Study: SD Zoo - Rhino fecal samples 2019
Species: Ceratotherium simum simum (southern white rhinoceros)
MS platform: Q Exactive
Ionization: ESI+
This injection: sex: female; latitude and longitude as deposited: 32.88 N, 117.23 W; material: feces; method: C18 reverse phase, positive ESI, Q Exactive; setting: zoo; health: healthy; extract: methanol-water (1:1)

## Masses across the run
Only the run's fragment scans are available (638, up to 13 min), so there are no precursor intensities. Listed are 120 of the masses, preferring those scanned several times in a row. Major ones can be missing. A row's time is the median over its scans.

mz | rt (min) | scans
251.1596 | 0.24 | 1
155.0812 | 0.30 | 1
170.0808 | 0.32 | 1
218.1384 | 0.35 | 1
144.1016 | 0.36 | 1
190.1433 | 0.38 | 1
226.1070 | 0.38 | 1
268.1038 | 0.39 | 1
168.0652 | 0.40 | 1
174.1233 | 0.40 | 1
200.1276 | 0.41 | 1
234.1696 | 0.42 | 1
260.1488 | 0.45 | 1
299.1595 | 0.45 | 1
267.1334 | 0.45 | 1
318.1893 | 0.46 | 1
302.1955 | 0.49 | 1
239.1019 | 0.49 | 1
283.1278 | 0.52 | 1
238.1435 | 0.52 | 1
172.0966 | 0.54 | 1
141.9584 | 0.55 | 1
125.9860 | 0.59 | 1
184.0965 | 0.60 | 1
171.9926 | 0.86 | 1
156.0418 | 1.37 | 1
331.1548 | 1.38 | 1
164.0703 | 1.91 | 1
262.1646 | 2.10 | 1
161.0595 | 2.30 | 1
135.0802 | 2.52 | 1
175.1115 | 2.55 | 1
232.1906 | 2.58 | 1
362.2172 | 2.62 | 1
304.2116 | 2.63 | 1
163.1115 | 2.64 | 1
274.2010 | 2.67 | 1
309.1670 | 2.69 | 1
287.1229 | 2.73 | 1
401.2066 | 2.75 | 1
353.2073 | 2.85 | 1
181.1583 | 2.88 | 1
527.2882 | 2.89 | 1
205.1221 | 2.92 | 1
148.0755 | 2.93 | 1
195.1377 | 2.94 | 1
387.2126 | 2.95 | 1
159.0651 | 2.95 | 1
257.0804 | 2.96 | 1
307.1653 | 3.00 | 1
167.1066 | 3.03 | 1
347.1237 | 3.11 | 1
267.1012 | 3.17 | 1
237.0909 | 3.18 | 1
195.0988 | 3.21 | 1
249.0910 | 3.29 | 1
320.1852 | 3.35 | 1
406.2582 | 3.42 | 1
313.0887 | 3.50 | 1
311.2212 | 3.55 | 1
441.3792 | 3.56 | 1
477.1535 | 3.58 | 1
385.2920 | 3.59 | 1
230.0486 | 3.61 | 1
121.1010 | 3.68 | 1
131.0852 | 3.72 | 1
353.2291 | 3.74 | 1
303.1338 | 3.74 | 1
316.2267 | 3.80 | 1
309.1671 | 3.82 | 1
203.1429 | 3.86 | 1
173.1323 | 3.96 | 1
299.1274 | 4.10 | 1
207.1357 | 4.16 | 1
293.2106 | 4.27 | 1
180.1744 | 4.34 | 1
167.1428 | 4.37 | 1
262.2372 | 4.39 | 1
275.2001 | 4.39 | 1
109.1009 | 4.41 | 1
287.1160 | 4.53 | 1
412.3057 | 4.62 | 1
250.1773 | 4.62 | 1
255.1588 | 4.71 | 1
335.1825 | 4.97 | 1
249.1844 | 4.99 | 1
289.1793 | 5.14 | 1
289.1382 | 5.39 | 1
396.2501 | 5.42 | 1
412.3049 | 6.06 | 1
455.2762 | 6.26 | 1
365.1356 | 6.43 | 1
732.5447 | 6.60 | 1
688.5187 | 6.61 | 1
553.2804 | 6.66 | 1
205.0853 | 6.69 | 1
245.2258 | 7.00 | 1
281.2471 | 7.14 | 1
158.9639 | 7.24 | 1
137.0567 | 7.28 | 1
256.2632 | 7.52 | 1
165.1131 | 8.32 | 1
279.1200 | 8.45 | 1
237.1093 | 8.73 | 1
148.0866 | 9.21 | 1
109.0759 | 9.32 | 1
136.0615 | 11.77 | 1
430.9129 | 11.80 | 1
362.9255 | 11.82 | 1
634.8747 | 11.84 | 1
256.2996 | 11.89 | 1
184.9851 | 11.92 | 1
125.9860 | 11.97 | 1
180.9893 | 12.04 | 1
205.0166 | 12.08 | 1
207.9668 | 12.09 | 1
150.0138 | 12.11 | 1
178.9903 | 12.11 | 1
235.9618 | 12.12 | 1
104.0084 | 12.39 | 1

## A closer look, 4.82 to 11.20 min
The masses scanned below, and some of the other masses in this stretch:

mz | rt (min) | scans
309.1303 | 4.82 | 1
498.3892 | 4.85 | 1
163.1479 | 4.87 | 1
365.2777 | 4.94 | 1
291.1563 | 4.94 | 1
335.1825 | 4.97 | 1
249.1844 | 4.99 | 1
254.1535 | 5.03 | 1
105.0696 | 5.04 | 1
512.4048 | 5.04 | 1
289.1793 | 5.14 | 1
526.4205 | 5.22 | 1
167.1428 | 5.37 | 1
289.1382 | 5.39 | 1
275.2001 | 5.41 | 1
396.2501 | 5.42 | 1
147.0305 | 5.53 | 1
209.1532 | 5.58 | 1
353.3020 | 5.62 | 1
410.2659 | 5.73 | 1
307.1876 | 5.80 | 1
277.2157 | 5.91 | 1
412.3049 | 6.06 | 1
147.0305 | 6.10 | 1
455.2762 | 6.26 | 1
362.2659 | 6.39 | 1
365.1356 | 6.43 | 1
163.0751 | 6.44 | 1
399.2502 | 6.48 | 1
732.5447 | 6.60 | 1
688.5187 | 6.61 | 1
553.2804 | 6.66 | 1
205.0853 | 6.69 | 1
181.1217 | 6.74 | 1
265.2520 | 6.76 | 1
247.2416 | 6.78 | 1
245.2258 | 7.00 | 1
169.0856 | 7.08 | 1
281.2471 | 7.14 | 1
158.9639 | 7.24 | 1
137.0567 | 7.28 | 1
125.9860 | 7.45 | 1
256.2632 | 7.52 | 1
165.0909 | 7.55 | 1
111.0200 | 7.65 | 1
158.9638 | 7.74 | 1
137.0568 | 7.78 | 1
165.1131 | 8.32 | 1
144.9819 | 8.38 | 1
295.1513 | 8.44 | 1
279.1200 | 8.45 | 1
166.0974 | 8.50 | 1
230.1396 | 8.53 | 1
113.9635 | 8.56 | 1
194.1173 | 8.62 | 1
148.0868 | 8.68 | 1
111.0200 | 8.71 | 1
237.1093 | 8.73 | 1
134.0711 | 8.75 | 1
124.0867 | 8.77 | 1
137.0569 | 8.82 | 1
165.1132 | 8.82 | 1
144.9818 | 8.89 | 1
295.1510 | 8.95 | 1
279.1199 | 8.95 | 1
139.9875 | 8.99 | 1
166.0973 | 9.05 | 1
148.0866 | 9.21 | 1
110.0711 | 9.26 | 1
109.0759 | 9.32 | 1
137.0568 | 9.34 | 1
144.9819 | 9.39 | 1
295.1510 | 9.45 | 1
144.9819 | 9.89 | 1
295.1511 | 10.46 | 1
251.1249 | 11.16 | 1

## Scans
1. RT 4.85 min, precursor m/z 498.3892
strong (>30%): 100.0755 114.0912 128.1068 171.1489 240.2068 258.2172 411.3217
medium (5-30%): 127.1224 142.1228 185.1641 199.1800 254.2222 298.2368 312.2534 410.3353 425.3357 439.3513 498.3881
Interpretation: Best ion formula, uncertain: C27H52N3O5+. (p = 0.82).
Peak assignments:
- 100.0755 = C5H10NO+
- 114.0912 = C6H12NO+
- 127.1224 = C7H15N2+
- 128.1068 = C7H14NO+
- 142.1228 = C8H16NO+
- 171.1489 = C9H19N2O+
- 185.1641 = C10H21N2O+
- 199.1800 = C11H23N2O+
- 240.2068 = C13H26N3O+
- 254.2222 = C14H28N3O+
- 258.2172 = C13H28N3O2+
- 298.2368 = C17H32NO3+
- 312.2534 = C18H34NO3+
- 411.3217 = C23H43N2O4+ (loss of C4H9NO)
- 425.3357 = C24H45N2O4+ (loss of C3H7NO)
- 439.3513 = C25H47N2O4+ (loss of C2H5NO)
- 498.3881 = precursor

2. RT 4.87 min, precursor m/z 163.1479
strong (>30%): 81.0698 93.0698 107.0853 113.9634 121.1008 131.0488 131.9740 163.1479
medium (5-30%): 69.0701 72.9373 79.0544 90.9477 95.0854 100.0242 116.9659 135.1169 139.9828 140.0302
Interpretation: Composition C12H19+; not identified further. (p = 0.99).
Peak assignments:
- 69.0701 = C5H9+ (loss of C7H10)
- 79.0544 = C6H7+ (loss of C6H12)
- 81.0698 = C6H9+ (loss of C6H10)
- 93.0698 = C7H9+ (loss of C5H10)
- 95.0854 = C7H11+ (loss of C5H8)
- 107.0853 = C8H11+ (loss of C4H8)
- 121.1008 = C9H13+ (loss of C3H6)
- 135.1169 = C10H15+ (loss of C2H4)
- 163.1479 = precursor

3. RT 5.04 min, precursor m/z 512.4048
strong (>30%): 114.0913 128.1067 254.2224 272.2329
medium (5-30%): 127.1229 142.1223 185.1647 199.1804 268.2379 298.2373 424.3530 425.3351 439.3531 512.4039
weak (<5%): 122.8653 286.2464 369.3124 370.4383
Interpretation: C28H54N3O5+; most likely C28H53N3O5 as [M+H]+. No structure assigned. (p = 0.82).
Peak assignments:
- 114.0913 = C6H12NO+
- 127.1229 = C7H15N2+
- 128.1067 = C7H14NO+
- 142.1223 = C8H16NO+
- 185.1647 = C10H21N2O+
- 199.1804 = C11H23N2O+
- 254.2224 = C14H28N3O+
- 268.2379 = C15H30N3O+
- 272.2329 = C14H30N3O2+
- 298.2373 = C17H32NO3+
- 424.3530 = C24H46N3O3+ (loss of C4H8O2)
- 439.3531 = C25H47N2O4+ (loss of C3H7NO)
- 512.4039 = precursor

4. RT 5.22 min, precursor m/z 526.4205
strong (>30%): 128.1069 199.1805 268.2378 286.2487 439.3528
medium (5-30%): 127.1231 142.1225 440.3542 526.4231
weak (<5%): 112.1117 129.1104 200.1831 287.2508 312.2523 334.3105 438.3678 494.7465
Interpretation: C29H56N3O5+; most likely C29H55N3O5 as [M+H]+. No structure assigned. (p = 0.86).
Peak assignments:
- 112.1117 = C7H14N+
- 127.1231 = C7H15N2+
- 128.1069 = C7H14NO+
- 142.1225 = C8H16NO+
- 199.1805 = C11H23N2O+
- 268.2378 = C15H30N3O+
- 286.2487 = C15H32N3O2+
- 439.3528 = C25H47N2O4+ (loss of C4H9NO)
- 526.4231 = precursor

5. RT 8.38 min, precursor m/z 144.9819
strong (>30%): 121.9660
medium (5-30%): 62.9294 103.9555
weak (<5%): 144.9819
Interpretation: Likely inorganic or metal-containing ion. (p = 0.80)

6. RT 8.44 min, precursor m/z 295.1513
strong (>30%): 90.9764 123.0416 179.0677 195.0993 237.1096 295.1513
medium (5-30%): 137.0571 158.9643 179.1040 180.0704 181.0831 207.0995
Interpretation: Best ion formula, uncertain: C14H24NaO5+. (p = 0.58).
Peak assignments:
- 123.0416 = C5H8NaO2+
- 137.0571 = C6H10NaO2+
- 179.0677 = C8H12NaO3+
- 179.1040 = C9H16NaO2+
- 181.0831 = C8H14NaO3+
- 195.0993 = C9H16NaO3+
- 207.0995 = C10H16NaO3+ (loss of C4H8O2)
- 237.1096 = C11H18NaO4+ (loss of C3H6O)
- 295.1513 = precursor

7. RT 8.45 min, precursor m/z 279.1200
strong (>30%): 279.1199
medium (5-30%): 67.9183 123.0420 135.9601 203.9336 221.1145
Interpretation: Best ion formula, uncertain: C13H20NaO5+. This scan alone may not settle the call. (p = 0.70).
Peak assignments:
- 123.0420 = C5H8NaO2+
- 221.1145 = C11H18NaO3+ (loss of C2H2O2)
- 279.1199 = precursor

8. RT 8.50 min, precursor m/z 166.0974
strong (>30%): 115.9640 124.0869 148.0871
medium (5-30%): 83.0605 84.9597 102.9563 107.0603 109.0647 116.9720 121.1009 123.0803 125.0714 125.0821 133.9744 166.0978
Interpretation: C8H12N3O+; most likely C8H11N3O as [M+H]+. No structure assigned.

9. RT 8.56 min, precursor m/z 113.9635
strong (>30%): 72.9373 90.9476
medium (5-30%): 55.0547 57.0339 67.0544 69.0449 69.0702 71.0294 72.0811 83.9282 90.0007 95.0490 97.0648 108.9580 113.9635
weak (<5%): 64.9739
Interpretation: Probably not a sample metabolite as such: iron adduct ion, FeC2H4NO+. (p = 0.96)

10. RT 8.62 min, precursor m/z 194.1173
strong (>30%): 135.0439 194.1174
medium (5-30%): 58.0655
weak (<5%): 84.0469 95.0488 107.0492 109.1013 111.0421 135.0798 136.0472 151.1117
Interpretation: [M]+ of C11H16NO2; best candidate, uncertain: (4-carboxyphenyl)methyl-trimethylazanium, C[N+](C)(C)Cc1ccc(C(=O)O)cc1. (p = 0.57).
Peak assignments:
- 58.0655 = C3H8N+
- 135.0439 = C8H7O2+ (loss of C3H9N)
- 194.1174 = precursor
Candidates for C11H16NO2 [M]+, with the chance of each:
- (4-carboxyphenyl)methyl-trimethylazanium, C[N+](C)(C)Cc1ccc(C(=O)O)cc1, p=0.57
- (3-carboxyphenyl)methyl-trimethylazanium, C[N+](C)(C)Cc1cccc(C(=O)O)c1, p=0.06
- none of these, p=0.37

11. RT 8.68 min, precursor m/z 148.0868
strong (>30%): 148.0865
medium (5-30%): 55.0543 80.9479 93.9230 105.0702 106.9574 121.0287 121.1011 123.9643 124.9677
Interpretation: Best ion formula, uncertain: C8H10N3+. This scan alone may not settle the call.

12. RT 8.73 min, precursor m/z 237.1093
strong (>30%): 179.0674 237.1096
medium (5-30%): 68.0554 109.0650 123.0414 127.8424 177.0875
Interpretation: C11H18NaO4+; most likely C11H18O4 as [M+Na]+. No structure assigned. (p = 0.75).
Peak assignments:
- 109.0650 = C7H9O+
- 123.0414 = C5H8NaO2+
- 177.0875 = C9H14NaO2+ (loss of C2H4O2)
- 179.0674 = C8H12NaO3+ (loss of C3H6O)
- 237.1096 = precursor

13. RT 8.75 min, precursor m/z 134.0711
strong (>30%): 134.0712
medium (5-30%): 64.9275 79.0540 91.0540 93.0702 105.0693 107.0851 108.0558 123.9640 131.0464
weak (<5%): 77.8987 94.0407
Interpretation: Composition C7H8N3+; not identified further. This scan alone may not settle the call.

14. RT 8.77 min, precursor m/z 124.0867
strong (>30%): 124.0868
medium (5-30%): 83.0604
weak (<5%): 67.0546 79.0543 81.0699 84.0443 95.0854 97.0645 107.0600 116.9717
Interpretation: Composition C6H10N3+; not identified further.

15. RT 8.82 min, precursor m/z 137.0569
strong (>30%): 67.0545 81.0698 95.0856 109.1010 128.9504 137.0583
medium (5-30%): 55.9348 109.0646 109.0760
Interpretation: Best ion formula, uncertain: C6H10NaO2+. Possibly formed in the source.

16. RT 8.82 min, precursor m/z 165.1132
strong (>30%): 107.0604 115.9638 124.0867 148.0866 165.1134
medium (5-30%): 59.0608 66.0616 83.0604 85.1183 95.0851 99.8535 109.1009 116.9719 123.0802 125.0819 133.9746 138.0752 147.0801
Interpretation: Best ion formula, uncertain: C8H13N4+. (p = 0.88).
Peak assignments:
- 59.0608 = C2H7N2+
- 83.0604 = C4H7N2+ (loss of C4H6N2)
- 107.0604 = C6H7N2+ (loss of C2H6N2)
- 124.0867 = C6H10N3+ (loss of C2H3N)
- 125.0819 = C5H9N4+ (loss of C3H4)
- 148.0866 = C8H10N3+ (loss of NH3)
- 165.1134 = precursor

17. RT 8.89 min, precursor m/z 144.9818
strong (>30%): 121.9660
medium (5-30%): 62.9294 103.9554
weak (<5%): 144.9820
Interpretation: Likely inorganic or metal-containing ion. (p = 0.80)

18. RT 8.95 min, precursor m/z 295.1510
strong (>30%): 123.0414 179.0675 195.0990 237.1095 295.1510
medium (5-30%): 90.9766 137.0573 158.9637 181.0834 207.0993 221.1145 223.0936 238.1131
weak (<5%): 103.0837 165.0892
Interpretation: C14H24NaO5+; most likely C14H24O5 as [M+Na]+. No structure assigned. (p = 0.82).
Peak assignments:
- 123.0414 = C5H8NaO2+
- 137.0573 = C6H10NaO2+
- 165.0892 = C8H14NaO2+
- 179.0675 = C8H12NaO3+
- 181.0834 = C8H14NaO3+
- 195.0990 = C9H16NaO3+
- 207.0993 = C10H16NaO3+ (loss of C4H8O2)
- 221.1145 = C11H18NaO3+ (loss of C3H6O2)
- 223.0936 = C10H16NaO4+ (loss of C4H8O)
- 237.1095 = C11H18NaO4+ (loss of C3H6O)
- 295.1510 = precursor
Candidates for C14H24O5 [M+Na]+, with the chance of each:
- CC(CC1COC(C)(C)O1)C1OC(C)(C)OC1C=O, p=0.10
- CC=CC1OC(C)(C)OC1C(O)C1COC(C)(C)O1, p=0.05
- none of these, p=0.85

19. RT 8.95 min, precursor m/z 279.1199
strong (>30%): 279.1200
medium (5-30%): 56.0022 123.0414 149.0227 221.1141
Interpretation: Best ion formula, uncertain: C13H20NaO5+. This scan alone may not settle the call. (p = 0.69).
Peak assignments:
- 123.0414 = C5H8NaO2+
- 149.0227 = C8H5O3+
- 221.1141 = C11H18NaO3+ (loss of C2H2O2)
- 279.1200 = precursor

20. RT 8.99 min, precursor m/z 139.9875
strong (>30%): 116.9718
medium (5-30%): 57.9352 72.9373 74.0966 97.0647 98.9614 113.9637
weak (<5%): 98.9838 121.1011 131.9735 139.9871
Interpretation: Likely inorganic or metal-containing ion. (p = 0.80)

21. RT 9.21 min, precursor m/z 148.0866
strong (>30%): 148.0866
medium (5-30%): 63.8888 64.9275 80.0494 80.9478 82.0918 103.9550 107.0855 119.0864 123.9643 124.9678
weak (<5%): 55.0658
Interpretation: Best ion formula, uncertain: C8H10N3+. This scan alone may not settle the call.

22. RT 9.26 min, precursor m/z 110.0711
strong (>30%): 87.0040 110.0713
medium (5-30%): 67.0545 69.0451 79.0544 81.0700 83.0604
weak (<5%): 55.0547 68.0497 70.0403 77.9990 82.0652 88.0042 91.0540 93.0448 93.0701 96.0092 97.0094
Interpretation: C5H8N3+; most likely C5H7N3 as [M+H]+. No structure assigned.

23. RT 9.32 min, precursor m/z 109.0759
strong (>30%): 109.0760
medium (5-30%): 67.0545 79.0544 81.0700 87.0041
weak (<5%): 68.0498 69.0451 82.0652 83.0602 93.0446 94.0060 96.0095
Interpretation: C6H9N2+; most likely C6H8N2 as [M+H]+. No structure assigned.

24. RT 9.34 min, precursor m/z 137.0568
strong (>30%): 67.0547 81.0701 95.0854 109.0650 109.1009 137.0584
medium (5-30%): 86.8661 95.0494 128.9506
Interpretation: Best ion formula, uncertain: C6H10NaO2+. Possibly formed in the source.

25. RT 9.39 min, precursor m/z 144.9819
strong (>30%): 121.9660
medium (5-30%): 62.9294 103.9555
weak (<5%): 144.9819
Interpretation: Likely inorganic or metal-containing ion. (p = 0.80)

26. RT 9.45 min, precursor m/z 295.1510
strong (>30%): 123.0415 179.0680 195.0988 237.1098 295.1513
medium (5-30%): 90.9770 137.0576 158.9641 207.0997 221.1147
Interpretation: C14H24NaO5+; most likely C14H24O5 as [M+Na]+. No structure assigned. (p = 0.82).
Peak assignments:
- 123.0415 = C5H8NaO2+
- 137.0576 = C6H10NaO2+
- 179.0680 = C8H12NaO3+
- 195.0988 = C9H16NaO3+
- 207.0997 = C10H16NaO3+ (loss of C4H8O2)
- 221.1147 = C11H18NaO3+ (loss of C3H6O2)
- 237.1098 = C11H18NaO4+ (loss of C3H6O)
- 295.1513 = precursor
Candidates for C14H24O5 [M+Na]+, with the chance of each:
- CC(CC1COC(C)(C)O1)C1OC(C)(C)OC1C=O, p=0.10
- CC=CC1OC(C)(C)OC1C(O)C1COC(C)(C)O1, p=0.05
- none of these, p=0.85

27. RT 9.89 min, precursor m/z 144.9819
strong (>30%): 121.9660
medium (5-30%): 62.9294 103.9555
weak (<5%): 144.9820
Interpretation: Likely inorganic or metal-containing ion. (p = 0.80)

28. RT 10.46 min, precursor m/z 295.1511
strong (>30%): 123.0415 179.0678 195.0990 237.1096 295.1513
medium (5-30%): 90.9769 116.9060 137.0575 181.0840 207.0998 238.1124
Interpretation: C14H24NaO5+; most likely C14H24O5 as [M+Na]+. No structure assigned. (p = 0.82).
Peak assignments:
- 123.0415 = C5H8NaO2+
- 137.0575 = C6H10NaO2+
- 179.0678 = C8H12NaO3+
- 181.0840 = C8H14NaO3+
- 195.0990 = C9H16NaO3+
- 207.0998 = C10H16NaO3+ (loss of C4H8O2)
- 237.1096 = C11H18NaO4+ (loss of C3H6O)
- 295.1513 = precursor
Candidates for C14H24O5 [M+Na]+, with the chance of each:
- CC(CC1COC(C)(C)O1)C1OC(C)(C)OC1C=O, p=0.10
- CC=CC1OC(C)(C)OC1C(O)C1COC(C)(C)O1, p=0.05
- none of these, p=0.85

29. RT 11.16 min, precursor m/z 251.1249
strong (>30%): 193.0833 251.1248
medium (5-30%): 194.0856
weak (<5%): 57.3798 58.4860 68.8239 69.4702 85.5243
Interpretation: C12H20NaO4+; most likely C12H20O4 as [M+Na]+. No structure assigned. (p = 0.73).
Peak assignments:
- 193.0833 = C9H14NaO3+ (loss of C3H6O)
- 251.1248 = precursor

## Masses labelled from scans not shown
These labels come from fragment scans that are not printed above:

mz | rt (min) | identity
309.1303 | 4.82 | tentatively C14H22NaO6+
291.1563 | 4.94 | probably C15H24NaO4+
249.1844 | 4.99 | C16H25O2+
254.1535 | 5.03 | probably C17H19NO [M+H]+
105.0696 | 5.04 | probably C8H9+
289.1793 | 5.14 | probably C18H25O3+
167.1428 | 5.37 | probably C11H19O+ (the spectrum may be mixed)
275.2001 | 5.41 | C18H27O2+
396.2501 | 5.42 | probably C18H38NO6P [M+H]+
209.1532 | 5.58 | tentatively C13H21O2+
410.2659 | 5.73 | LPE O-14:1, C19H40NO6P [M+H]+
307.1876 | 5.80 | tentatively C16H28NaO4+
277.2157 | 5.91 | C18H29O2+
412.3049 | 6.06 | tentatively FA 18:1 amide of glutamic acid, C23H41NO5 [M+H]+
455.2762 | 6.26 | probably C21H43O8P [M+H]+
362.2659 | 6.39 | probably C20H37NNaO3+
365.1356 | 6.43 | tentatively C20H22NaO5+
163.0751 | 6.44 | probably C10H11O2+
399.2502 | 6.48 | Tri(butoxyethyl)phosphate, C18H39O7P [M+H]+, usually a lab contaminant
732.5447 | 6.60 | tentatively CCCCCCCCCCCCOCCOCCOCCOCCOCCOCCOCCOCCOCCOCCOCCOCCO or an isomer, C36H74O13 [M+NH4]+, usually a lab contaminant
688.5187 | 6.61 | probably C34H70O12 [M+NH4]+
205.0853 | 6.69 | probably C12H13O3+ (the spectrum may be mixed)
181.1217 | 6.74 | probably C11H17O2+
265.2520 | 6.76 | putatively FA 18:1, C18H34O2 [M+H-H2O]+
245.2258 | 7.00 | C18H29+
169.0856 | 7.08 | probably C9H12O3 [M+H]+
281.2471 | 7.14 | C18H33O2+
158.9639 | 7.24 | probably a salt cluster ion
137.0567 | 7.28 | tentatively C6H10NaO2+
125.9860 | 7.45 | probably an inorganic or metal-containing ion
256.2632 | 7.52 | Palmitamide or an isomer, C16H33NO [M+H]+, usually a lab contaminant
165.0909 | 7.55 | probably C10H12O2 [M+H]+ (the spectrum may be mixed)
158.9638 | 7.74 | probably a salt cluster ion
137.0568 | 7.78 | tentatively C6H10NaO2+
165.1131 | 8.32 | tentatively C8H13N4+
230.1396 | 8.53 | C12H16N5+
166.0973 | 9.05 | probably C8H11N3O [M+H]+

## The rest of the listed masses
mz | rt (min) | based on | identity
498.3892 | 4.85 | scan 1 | tentatively C27H52N3O5+
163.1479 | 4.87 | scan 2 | C12H19+
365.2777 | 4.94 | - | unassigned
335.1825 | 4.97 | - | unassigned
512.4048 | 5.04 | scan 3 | probably C28H53N3O5 [M+H]+
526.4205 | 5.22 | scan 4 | probably C29H55N3O5 [M+H]+
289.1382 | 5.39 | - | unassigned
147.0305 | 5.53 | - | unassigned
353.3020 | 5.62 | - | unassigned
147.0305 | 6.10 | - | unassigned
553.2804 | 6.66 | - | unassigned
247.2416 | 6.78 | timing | probably [M+H-2H2O]+ of the molecule that gives 265.2520 (putatively FA 18:1)
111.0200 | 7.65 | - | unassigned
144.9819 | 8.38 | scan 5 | probably an inorganic or metal-containing ion
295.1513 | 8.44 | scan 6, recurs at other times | tentatively C14H24NaO5+ (perhaps background, or a peak's tail)
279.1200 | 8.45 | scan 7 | tentatively C13H20NaO5+
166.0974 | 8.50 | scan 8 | probably C8H11N3O [M+H]+
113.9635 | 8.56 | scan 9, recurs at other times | probably an iron adduct ion (perhaps background, or a peak's tail)
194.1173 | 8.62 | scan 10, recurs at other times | tentatively (4-carboxyphenyl)methyl-trimethylazanium, C11H16NO2 [M]+, usually a lab contaminant (perhaps background, or a peak's tail)
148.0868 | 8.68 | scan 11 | tentatively C8H10N3+
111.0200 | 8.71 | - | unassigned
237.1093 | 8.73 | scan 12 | probably C11H18O4 [M+Na]+
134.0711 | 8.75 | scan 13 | probably C7H8N3+
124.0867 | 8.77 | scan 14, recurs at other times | probably C6H10N3+ (perhaps background, or a peak's tail)
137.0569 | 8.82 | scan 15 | tentatively C6H10NaO2+
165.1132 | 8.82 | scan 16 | tentatively C8H13N4+
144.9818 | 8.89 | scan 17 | probably an inorganic or metal-containing ion
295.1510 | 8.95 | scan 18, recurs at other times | probably C14H24O5 [M+Na]+ (perhaps background, or a peak's tail)
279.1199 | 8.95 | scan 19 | tentatively C13H20NaO5+
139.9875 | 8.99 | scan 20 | probably an inorganic or metal-containing ion
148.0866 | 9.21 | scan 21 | tentatively C8H10N3+
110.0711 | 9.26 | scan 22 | probably C5H7N3 [M+H]+
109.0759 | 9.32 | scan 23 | probably C6H8N2 [M+H]+
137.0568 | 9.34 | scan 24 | tentatively C6H10NaO2+
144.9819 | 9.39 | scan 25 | probably an inorganic or metal-containing ion
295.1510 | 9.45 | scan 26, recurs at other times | probably C14H24O5 [M+Na]+ (perhaps background, or a peak's tail)
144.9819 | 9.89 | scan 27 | probably an inorganic or metal-containing ion
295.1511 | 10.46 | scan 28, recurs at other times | probably C14H24O5 [M+Na]+ (perhaps background, or a peak's tail)
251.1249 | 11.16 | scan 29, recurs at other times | probably C12H20O4 [M+Na]+ (perhaps background, or a peak's tail)

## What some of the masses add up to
- At 6.76 min, 2 masses probably come from one molecule, putatively FA 18:1 (C18H34O2): 265.2520 [M+H-H2O]+ and 247.2416 [M+H-2H2O]+.